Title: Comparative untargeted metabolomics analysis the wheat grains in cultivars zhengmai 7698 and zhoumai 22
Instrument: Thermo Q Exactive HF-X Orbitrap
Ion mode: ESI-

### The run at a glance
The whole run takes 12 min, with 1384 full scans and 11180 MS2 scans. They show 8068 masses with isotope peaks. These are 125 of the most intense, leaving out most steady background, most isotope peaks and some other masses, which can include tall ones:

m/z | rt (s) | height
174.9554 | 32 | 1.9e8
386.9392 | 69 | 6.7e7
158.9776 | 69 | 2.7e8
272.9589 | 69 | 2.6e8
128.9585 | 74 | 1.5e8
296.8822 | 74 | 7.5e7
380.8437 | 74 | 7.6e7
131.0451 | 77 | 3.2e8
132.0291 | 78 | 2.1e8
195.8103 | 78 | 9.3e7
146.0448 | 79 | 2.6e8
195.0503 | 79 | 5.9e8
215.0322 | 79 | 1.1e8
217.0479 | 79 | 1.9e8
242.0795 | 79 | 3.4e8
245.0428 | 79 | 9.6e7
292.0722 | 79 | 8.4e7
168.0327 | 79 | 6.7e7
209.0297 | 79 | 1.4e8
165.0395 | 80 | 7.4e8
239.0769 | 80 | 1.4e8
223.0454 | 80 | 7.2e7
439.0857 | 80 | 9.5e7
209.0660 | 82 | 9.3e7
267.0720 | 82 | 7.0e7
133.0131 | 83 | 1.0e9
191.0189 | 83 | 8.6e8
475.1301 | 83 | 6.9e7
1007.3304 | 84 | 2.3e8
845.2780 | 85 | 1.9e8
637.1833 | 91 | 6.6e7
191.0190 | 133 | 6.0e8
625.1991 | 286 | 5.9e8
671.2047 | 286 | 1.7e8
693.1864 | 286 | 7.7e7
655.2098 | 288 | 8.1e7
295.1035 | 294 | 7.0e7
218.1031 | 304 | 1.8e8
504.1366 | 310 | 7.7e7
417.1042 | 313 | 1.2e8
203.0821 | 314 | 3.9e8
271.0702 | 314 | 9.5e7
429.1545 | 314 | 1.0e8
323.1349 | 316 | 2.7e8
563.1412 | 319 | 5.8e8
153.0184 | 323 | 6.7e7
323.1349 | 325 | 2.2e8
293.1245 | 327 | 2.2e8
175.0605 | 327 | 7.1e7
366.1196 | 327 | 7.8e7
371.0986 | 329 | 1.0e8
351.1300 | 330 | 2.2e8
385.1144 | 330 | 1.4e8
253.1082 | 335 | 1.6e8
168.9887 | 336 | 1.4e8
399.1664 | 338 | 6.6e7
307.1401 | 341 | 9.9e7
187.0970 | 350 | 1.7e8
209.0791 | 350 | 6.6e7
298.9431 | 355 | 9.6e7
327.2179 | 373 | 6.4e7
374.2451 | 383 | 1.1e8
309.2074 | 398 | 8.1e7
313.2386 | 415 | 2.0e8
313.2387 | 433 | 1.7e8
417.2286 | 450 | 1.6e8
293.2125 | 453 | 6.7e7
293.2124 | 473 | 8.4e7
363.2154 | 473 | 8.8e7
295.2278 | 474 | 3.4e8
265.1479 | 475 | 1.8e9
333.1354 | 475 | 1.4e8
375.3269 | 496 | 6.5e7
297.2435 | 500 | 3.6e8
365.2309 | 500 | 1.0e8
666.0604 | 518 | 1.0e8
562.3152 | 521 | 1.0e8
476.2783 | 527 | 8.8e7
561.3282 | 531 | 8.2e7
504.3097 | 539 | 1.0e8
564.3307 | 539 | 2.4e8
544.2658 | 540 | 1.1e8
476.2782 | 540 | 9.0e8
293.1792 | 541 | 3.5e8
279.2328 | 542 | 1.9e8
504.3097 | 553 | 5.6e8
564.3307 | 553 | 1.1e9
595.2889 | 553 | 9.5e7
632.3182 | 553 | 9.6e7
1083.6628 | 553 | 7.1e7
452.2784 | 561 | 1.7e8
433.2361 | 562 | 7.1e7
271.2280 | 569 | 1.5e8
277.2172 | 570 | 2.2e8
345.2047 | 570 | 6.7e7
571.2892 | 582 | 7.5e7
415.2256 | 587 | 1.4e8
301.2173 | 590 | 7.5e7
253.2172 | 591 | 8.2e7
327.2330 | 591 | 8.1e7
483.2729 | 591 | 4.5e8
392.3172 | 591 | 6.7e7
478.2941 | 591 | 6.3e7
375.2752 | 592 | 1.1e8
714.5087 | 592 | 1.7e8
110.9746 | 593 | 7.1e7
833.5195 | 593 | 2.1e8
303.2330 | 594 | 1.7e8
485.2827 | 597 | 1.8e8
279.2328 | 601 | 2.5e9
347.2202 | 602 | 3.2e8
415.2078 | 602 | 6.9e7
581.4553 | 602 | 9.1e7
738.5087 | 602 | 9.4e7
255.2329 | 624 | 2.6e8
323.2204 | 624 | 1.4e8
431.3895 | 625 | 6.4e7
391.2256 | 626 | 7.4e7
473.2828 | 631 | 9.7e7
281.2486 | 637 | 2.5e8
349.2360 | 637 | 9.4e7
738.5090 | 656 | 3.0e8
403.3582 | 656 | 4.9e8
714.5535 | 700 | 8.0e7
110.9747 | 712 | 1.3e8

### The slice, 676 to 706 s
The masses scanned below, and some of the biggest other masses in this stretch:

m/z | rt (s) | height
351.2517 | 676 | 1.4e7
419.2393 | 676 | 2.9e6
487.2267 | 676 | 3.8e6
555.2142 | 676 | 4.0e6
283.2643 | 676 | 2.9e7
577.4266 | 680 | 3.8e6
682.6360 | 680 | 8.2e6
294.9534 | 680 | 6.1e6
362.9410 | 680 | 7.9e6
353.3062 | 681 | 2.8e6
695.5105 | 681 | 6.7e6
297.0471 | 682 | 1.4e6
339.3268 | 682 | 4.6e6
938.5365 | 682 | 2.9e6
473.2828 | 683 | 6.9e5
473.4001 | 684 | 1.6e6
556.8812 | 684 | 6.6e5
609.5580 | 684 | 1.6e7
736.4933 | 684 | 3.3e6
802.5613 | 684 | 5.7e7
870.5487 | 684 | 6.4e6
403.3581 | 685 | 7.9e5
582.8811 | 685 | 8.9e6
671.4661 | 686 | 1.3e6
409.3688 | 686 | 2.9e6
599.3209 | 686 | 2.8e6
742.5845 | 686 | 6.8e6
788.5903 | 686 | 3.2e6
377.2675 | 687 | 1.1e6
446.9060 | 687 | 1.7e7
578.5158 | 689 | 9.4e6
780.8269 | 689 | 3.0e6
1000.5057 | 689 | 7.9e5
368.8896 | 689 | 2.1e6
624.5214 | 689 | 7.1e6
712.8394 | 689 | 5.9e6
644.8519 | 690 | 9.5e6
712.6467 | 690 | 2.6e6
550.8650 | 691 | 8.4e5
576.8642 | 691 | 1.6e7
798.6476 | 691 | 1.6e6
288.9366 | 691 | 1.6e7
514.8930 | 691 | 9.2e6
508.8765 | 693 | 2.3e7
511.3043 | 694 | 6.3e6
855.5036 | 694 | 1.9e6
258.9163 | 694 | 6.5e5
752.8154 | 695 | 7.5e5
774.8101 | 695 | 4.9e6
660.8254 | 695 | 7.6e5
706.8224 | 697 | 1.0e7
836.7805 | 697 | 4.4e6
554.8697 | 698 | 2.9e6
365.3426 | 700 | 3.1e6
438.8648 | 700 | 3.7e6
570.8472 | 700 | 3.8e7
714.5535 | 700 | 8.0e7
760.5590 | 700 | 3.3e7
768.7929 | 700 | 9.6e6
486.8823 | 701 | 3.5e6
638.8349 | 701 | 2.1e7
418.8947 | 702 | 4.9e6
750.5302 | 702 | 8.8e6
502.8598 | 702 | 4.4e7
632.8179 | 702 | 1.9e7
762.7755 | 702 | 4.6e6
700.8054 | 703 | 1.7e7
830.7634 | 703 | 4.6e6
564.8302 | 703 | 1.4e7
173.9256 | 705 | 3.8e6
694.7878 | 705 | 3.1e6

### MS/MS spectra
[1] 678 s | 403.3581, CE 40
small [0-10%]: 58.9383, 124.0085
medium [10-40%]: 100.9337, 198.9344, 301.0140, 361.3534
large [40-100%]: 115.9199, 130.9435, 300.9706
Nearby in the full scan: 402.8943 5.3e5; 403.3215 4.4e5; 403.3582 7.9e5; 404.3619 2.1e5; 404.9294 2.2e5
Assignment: Ion formula probably C27H47O2-. The spectrum may be mixed.

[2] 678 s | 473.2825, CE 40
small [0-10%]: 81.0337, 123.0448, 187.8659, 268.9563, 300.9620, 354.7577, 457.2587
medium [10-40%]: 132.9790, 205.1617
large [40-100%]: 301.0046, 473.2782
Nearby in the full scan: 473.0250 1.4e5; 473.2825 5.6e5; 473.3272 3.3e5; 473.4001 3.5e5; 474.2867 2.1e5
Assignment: No confident match or formula. The spectrum may be mixed.

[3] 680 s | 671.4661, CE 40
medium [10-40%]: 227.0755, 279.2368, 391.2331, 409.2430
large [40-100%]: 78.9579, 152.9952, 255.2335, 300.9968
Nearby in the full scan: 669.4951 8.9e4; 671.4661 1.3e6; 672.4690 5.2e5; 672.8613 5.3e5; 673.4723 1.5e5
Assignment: Ion formula probably C37H68O8P-.

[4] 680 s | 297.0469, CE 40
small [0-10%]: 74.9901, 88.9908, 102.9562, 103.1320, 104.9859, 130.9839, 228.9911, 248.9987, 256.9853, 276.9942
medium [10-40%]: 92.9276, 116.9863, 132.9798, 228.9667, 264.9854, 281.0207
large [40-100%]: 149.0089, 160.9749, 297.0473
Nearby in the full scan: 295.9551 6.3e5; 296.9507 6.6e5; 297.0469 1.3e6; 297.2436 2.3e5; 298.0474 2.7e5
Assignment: Likely inorganic or metal-containing ion. A better scan would help confirm this. Confidence 0.78.

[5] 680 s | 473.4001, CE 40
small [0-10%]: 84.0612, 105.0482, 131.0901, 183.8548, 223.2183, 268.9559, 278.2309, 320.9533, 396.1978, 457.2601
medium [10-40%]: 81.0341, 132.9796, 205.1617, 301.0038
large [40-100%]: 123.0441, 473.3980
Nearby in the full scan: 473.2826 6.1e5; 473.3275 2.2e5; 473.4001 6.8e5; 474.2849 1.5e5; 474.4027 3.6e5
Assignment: Tentatively 2'-oxo-5-pentacosylresorcinol, CCCCCCCCCCCCCCCCCCCCCCCC(=O)Cc1cc(O)cc(O)c1 or a related isomer (C31H54O3, [M-H]-). Confidence 0.50. The spectrum may be mixed.
Annotated peaks:
  m/z 81.0341 C5H5O-
  m/z 123.0441 C7H7O2-
  m/z 473.3980 precursor

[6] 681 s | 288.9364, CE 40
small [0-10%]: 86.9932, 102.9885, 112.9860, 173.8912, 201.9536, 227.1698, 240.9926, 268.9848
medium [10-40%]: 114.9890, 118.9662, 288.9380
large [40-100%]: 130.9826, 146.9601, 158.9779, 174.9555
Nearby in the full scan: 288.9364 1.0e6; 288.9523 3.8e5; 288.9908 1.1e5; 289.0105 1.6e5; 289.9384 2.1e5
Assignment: Likely inorganic or metal-containing ion. Confidence 0.80.

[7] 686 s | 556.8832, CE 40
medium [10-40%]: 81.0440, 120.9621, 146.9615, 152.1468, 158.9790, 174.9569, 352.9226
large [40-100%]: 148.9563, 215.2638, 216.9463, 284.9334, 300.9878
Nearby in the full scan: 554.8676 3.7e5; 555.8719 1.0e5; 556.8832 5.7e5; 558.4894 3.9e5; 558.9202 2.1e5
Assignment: Likely inorganic or metal-containing ion. Confidence 0.80.

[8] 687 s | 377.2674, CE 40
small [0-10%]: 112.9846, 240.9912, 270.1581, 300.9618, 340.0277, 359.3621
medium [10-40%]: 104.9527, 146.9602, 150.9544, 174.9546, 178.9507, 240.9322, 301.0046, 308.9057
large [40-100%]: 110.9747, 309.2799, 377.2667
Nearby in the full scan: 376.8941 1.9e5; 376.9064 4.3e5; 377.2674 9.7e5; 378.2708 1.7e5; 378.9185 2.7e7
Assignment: Ion formula probably C21H38NaO4-. This ion alone may not settle the call. Some main peaks are unassigned, so the spectrum may be mixed.

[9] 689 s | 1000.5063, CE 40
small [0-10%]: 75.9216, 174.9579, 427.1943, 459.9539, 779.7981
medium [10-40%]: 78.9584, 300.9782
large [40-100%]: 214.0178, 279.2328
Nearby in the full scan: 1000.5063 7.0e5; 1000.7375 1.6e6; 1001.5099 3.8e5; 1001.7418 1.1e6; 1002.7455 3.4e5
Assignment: Ion formula probably C48H80N3O15P2-. Confidence 0.57. The spectrum may be mixed.
Annotated peaks:
  m/z 78.9584 O3P-
Chance of each structure for C48H81N3O15P2 [M-H]-:
  CCCCCC=CCC=CCCCCCCCC(=O)OCC(COP(=O)(O)OP(=O)(O)OCC1OC(n2ccc(N)nc2=O)C(O)C1O)OC(=O)CCCCCCCC=CCC=CCCCCC, p=0.16
  CCCCCCC=CC=CCCCCCCCC(=O)OCC(COP(=O)(O)OP(=O)(O)OCC1OC(n2ccc(N)nc2=O)C(O)C1O)OC(=O)CCCCCCCC=CC=CCCCCCC, p=0.04
  CCCCCC=CCC=CCCCCCCCC(=O)OCC(COP(=O)(O)OP(=O)(O)OCC1OC(n2ccc(N)nc2=O)C(O)C1O)OC(=O)CCCCCCCC=CC=CCCCCCC, p=0.04
  CCCCCC=CCC=CCC=CCC=CCCCC(=O)OC(COC(=O)CCCCCCCCCCCCCCC)COP(=O)(O)OP(=O)(O)OCC1OC(n2ccc(N)nc2=O)C(O)C1O, p=0.04
  CCCCCC=CCC=CCCCCCCCC(=O)OC(COC(=O)CCCCCCCC=CC=CCCCCCC)COP(=O)(O)OP(=O)(O)OCC1OC(n2ccc(N)nc2=O)C(O)C1O, p=0.03
  other, p=0.69

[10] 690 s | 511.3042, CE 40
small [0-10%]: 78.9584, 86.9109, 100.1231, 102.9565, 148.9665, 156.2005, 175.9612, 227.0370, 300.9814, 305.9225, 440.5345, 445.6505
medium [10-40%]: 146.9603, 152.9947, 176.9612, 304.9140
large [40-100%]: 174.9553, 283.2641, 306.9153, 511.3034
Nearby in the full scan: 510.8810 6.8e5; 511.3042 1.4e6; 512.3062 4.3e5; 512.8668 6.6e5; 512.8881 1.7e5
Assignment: Ion C24H48O9P-, likely [M-H]- of C24H49O9P; structure open.

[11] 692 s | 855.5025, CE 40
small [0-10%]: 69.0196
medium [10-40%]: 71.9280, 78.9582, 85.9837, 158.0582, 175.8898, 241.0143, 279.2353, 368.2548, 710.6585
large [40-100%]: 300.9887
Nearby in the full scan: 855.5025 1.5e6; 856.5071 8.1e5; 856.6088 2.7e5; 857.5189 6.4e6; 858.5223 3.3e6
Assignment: Tentatively the lipid PI 36:5 (C45H77O13P, [M-H]-). Confidence 0.69.
Annotated peaks:
  m/z 78.9582 O3P-
  m/z 368.2548 C21H36O5-•

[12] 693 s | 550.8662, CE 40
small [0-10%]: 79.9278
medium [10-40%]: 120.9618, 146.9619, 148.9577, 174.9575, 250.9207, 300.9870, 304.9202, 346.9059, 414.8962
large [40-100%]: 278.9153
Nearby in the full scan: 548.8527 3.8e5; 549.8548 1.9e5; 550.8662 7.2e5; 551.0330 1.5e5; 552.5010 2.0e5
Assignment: Likely inorganic or metal-containing ion. Confidence 0.80.

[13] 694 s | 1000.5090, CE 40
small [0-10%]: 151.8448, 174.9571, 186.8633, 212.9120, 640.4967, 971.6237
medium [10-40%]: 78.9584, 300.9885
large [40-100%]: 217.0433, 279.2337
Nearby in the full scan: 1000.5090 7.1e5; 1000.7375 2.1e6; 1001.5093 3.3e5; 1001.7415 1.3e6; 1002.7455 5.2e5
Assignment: Ion formula probably C48H80N3O15P2-. The spectrum may be mixed.

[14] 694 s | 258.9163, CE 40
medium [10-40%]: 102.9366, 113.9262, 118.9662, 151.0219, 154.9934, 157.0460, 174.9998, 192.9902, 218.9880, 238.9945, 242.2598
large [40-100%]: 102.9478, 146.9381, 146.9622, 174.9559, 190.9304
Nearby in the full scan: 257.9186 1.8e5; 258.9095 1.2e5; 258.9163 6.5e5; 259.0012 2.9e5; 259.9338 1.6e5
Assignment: Likely inorganic or metal-containing ion. Confidence 0.80.

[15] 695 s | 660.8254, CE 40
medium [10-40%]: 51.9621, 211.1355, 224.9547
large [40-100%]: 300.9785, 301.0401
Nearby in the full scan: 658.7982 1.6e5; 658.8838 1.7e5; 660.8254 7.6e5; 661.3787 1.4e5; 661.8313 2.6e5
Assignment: Likely inorganic or metal-containing ion. Confidence 0.65.

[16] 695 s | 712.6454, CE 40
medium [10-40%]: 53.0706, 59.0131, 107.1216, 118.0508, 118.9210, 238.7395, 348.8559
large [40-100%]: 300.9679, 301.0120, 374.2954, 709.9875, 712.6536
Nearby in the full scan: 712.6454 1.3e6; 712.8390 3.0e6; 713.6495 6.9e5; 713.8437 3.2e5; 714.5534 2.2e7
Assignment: Ion formula probably C43H86NO6-. A better scan would help confirm this. Some main peaks are unassigned, so the spectrum may be mixed. The spectrum may be mixed.

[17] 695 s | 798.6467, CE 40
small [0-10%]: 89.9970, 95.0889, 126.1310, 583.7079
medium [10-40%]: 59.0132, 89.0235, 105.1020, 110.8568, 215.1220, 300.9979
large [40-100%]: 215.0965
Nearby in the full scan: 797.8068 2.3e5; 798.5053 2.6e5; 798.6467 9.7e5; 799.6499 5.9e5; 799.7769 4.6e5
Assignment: Ion formula probably C46H88NO9-.

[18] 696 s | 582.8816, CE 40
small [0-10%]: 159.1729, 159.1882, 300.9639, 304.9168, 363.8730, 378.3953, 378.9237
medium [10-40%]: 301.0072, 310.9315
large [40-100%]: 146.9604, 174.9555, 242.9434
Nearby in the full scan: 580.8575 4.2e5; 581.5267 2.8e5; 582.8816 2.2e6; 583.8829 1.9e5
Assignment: Likely inorganic or metal-containing ion. Confidence 0.80.

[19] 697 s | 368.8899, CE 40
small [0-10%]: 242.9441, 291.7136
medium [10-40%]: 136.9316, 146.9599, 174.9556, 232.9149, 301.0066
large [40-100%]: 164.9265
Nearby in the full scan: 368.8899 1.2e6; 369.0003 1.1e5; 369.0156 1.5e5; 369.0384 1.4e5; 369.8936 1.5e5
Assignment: Likely inorganic or metal-containing ion. Confidence 0.80.

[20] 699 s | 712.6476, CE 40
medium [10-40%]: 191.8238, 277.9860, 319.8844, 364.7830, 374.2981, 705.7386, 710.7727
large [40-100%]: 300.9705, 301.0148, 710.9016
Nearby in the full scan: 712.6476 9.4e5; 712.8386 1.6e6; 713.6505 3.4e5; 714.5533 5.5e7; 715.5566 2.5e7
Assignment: Ion formula probably C43H86NO6-. A better scan would help confirm this. Some main peaks are unassigned, so the spectrum may be mixed. The spectrum may be mixed.

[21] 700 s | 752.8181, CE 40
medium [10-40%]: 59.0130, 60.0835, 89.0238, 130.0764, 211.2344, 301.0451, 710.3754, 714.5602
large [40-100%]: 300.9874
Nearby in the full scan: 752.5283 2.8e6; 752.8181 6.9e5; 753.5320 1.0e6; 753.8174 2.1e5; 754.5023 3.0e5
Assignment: No annotation. The spectrum may be mixed.

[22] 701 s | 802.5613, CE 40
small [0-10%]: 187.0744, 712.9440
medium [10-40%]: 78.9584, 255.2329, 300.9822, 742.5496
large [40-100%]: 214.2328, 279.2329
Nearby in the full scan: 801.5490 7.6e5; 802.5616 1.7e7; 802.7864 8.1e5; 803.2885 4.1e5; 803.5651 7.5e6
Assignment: Ion formula probably C43H81NO10P-.

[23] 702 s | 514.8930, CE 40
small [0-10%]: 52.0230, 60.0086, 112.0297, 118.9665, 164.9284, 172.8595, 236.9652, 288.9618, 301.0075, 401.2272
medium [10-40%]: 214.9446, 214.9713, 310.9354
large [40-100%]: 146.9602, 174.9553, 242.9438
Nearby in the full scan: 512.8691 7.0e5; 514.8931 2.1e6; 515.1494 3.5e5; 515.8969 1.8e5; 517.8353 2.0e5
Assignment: Likely inorganic or metal-containing ion. A better scan would help confirm this. Confidence 0.78.

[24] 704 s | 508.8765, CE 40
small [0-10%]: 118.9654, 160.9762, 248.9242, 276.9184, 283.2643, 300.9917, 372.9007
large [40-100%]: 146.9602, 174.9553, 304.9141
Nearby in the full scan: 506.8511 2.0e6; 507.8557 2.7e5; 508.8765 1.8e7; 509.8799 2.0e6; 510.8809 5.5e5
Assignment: Likely inorganic or metal-containing ion. Confidence 0.80.

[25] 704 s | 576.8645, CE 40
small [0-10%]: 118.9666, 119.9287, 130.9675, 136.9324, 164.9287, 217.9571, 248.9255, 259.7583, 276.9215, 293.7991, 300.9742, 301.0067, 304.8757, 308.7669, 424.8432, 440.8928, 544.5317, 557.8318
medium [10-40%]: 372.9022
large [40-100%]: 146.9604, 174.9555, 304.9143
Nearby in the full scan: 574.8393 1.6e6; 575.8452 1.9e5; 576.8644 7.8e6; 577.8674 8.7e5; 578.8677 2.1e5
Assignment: Likely inorganic or metal-containing ion. Confidence 0.80.

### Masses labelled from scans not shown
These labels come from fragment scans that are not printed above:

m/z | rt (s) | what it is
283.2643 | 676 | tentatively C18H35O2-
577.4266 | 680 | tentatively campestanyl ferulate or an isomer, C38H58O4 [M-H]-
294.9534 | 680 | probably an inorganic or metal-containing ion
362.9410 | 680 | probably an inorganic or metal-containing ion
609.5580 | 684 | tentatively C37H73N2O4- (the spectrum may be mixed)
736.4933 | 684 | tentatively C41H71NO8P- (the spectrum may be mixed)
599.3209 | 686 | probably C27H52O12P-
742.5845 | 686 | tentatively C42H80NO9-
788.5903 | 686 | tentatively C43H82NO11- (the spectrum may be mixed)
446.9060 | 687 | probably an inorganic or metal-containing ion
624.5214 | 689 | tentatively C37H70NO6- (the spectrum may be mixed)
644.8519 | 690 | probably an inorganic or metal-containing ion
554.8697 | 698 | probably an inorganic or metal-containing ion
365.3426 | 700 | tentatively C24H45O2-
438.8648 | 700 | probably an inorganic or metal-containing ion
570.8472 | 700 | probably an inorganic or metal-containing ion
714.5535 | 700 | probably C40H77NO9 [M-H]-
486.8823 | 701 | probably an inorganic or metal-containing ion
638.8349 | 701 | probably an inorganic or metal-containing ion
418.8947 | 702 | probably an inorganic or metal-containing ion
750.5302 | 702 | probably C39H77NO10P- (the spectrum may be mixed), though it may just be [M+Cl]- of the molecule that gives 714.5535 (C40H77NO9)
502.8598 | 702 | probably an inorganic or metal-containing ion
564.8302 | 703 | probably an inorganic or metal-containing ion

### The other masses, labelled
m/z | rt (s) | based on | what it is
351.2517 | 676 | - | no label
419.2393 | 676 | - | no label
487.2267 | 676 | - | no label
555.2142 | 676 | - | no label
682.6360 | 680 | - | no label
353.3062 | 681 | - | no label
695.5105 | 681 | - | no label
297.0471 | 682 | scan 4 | probably an inorganic or metal-containing ion
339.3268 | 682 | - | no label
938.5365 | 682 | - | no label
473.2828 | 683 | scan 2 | no label
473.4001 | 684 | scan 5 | tentatively 2'-oxo-5-pentacosylresorcinol or an isomer, C31H54O3 [M-H]- (the spectrum may be mixed)
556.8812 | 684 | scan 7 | probably an inorganic or metal-containing ion
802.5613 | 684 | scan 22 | tentatively C43H81NO10P-
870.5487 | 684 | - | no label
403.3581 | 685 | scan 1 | tentatively C27H47O2- (the spectrum may be mixed)
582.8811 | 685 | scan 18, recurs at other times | probably an inorganic or metal-containing ion (perhaps background, or a peak's tail)
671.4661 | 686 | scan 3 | tentatively C37H68O8P-
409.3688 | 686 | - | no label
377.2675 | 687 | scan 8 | tentatively C21H38NaO4- (the spectrum may be mixed)
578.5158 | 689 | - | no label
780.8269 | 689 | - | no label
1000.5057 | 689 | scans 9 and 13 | tentatively C48H80N3O15P2- (the spectrum may be mixed)
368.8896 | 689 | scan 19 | probably an inorganic or metal-containing ion
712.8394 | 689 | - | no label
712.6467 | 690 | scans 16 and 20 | tentatively C43H86NO6- (the spectrum may be mixed)
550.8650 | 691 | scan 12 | probably an inorganic or metal-containing ion
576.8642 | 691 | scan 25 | probably an inorganic or metal-containing ion
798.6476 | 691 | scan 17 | tentatively C46H88NO9-
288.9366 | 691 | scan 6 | probably an inorganic or metal-containing ion
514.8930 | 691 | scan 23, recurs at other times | probably an inorganic or metal-containing ion (perhaps background, or a peak's tail)
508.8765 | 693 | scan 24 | probably an inorganic or metal-containing ion
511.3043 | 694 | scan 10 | probably C24H49O9P [M-H]-
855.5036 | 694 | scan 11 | tentatively PI 36:5, C45H77O13P [M-H]-
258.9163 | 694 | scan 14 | probably an inorganic or metal-containing ion
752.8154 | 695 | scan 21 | no label
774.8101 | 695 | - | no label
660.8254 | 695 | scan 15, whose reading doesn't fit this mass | no label
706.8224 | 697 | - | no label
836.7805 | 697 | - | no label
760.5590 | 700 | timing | probably [M+HCOO]- of the molecule that gives 714.5535 (C40H77NO9)
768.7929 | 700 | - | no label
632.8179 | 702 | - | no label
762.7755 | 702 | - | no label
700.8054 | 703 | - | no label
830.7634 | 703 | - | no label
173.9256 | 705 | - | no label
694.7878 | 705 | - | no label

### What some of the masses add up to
- At 700 s, 2 masses probably come from one molecule, C40H77NO9: 714.5535 [M-H]- and 760.5590 [M+HCOO]-.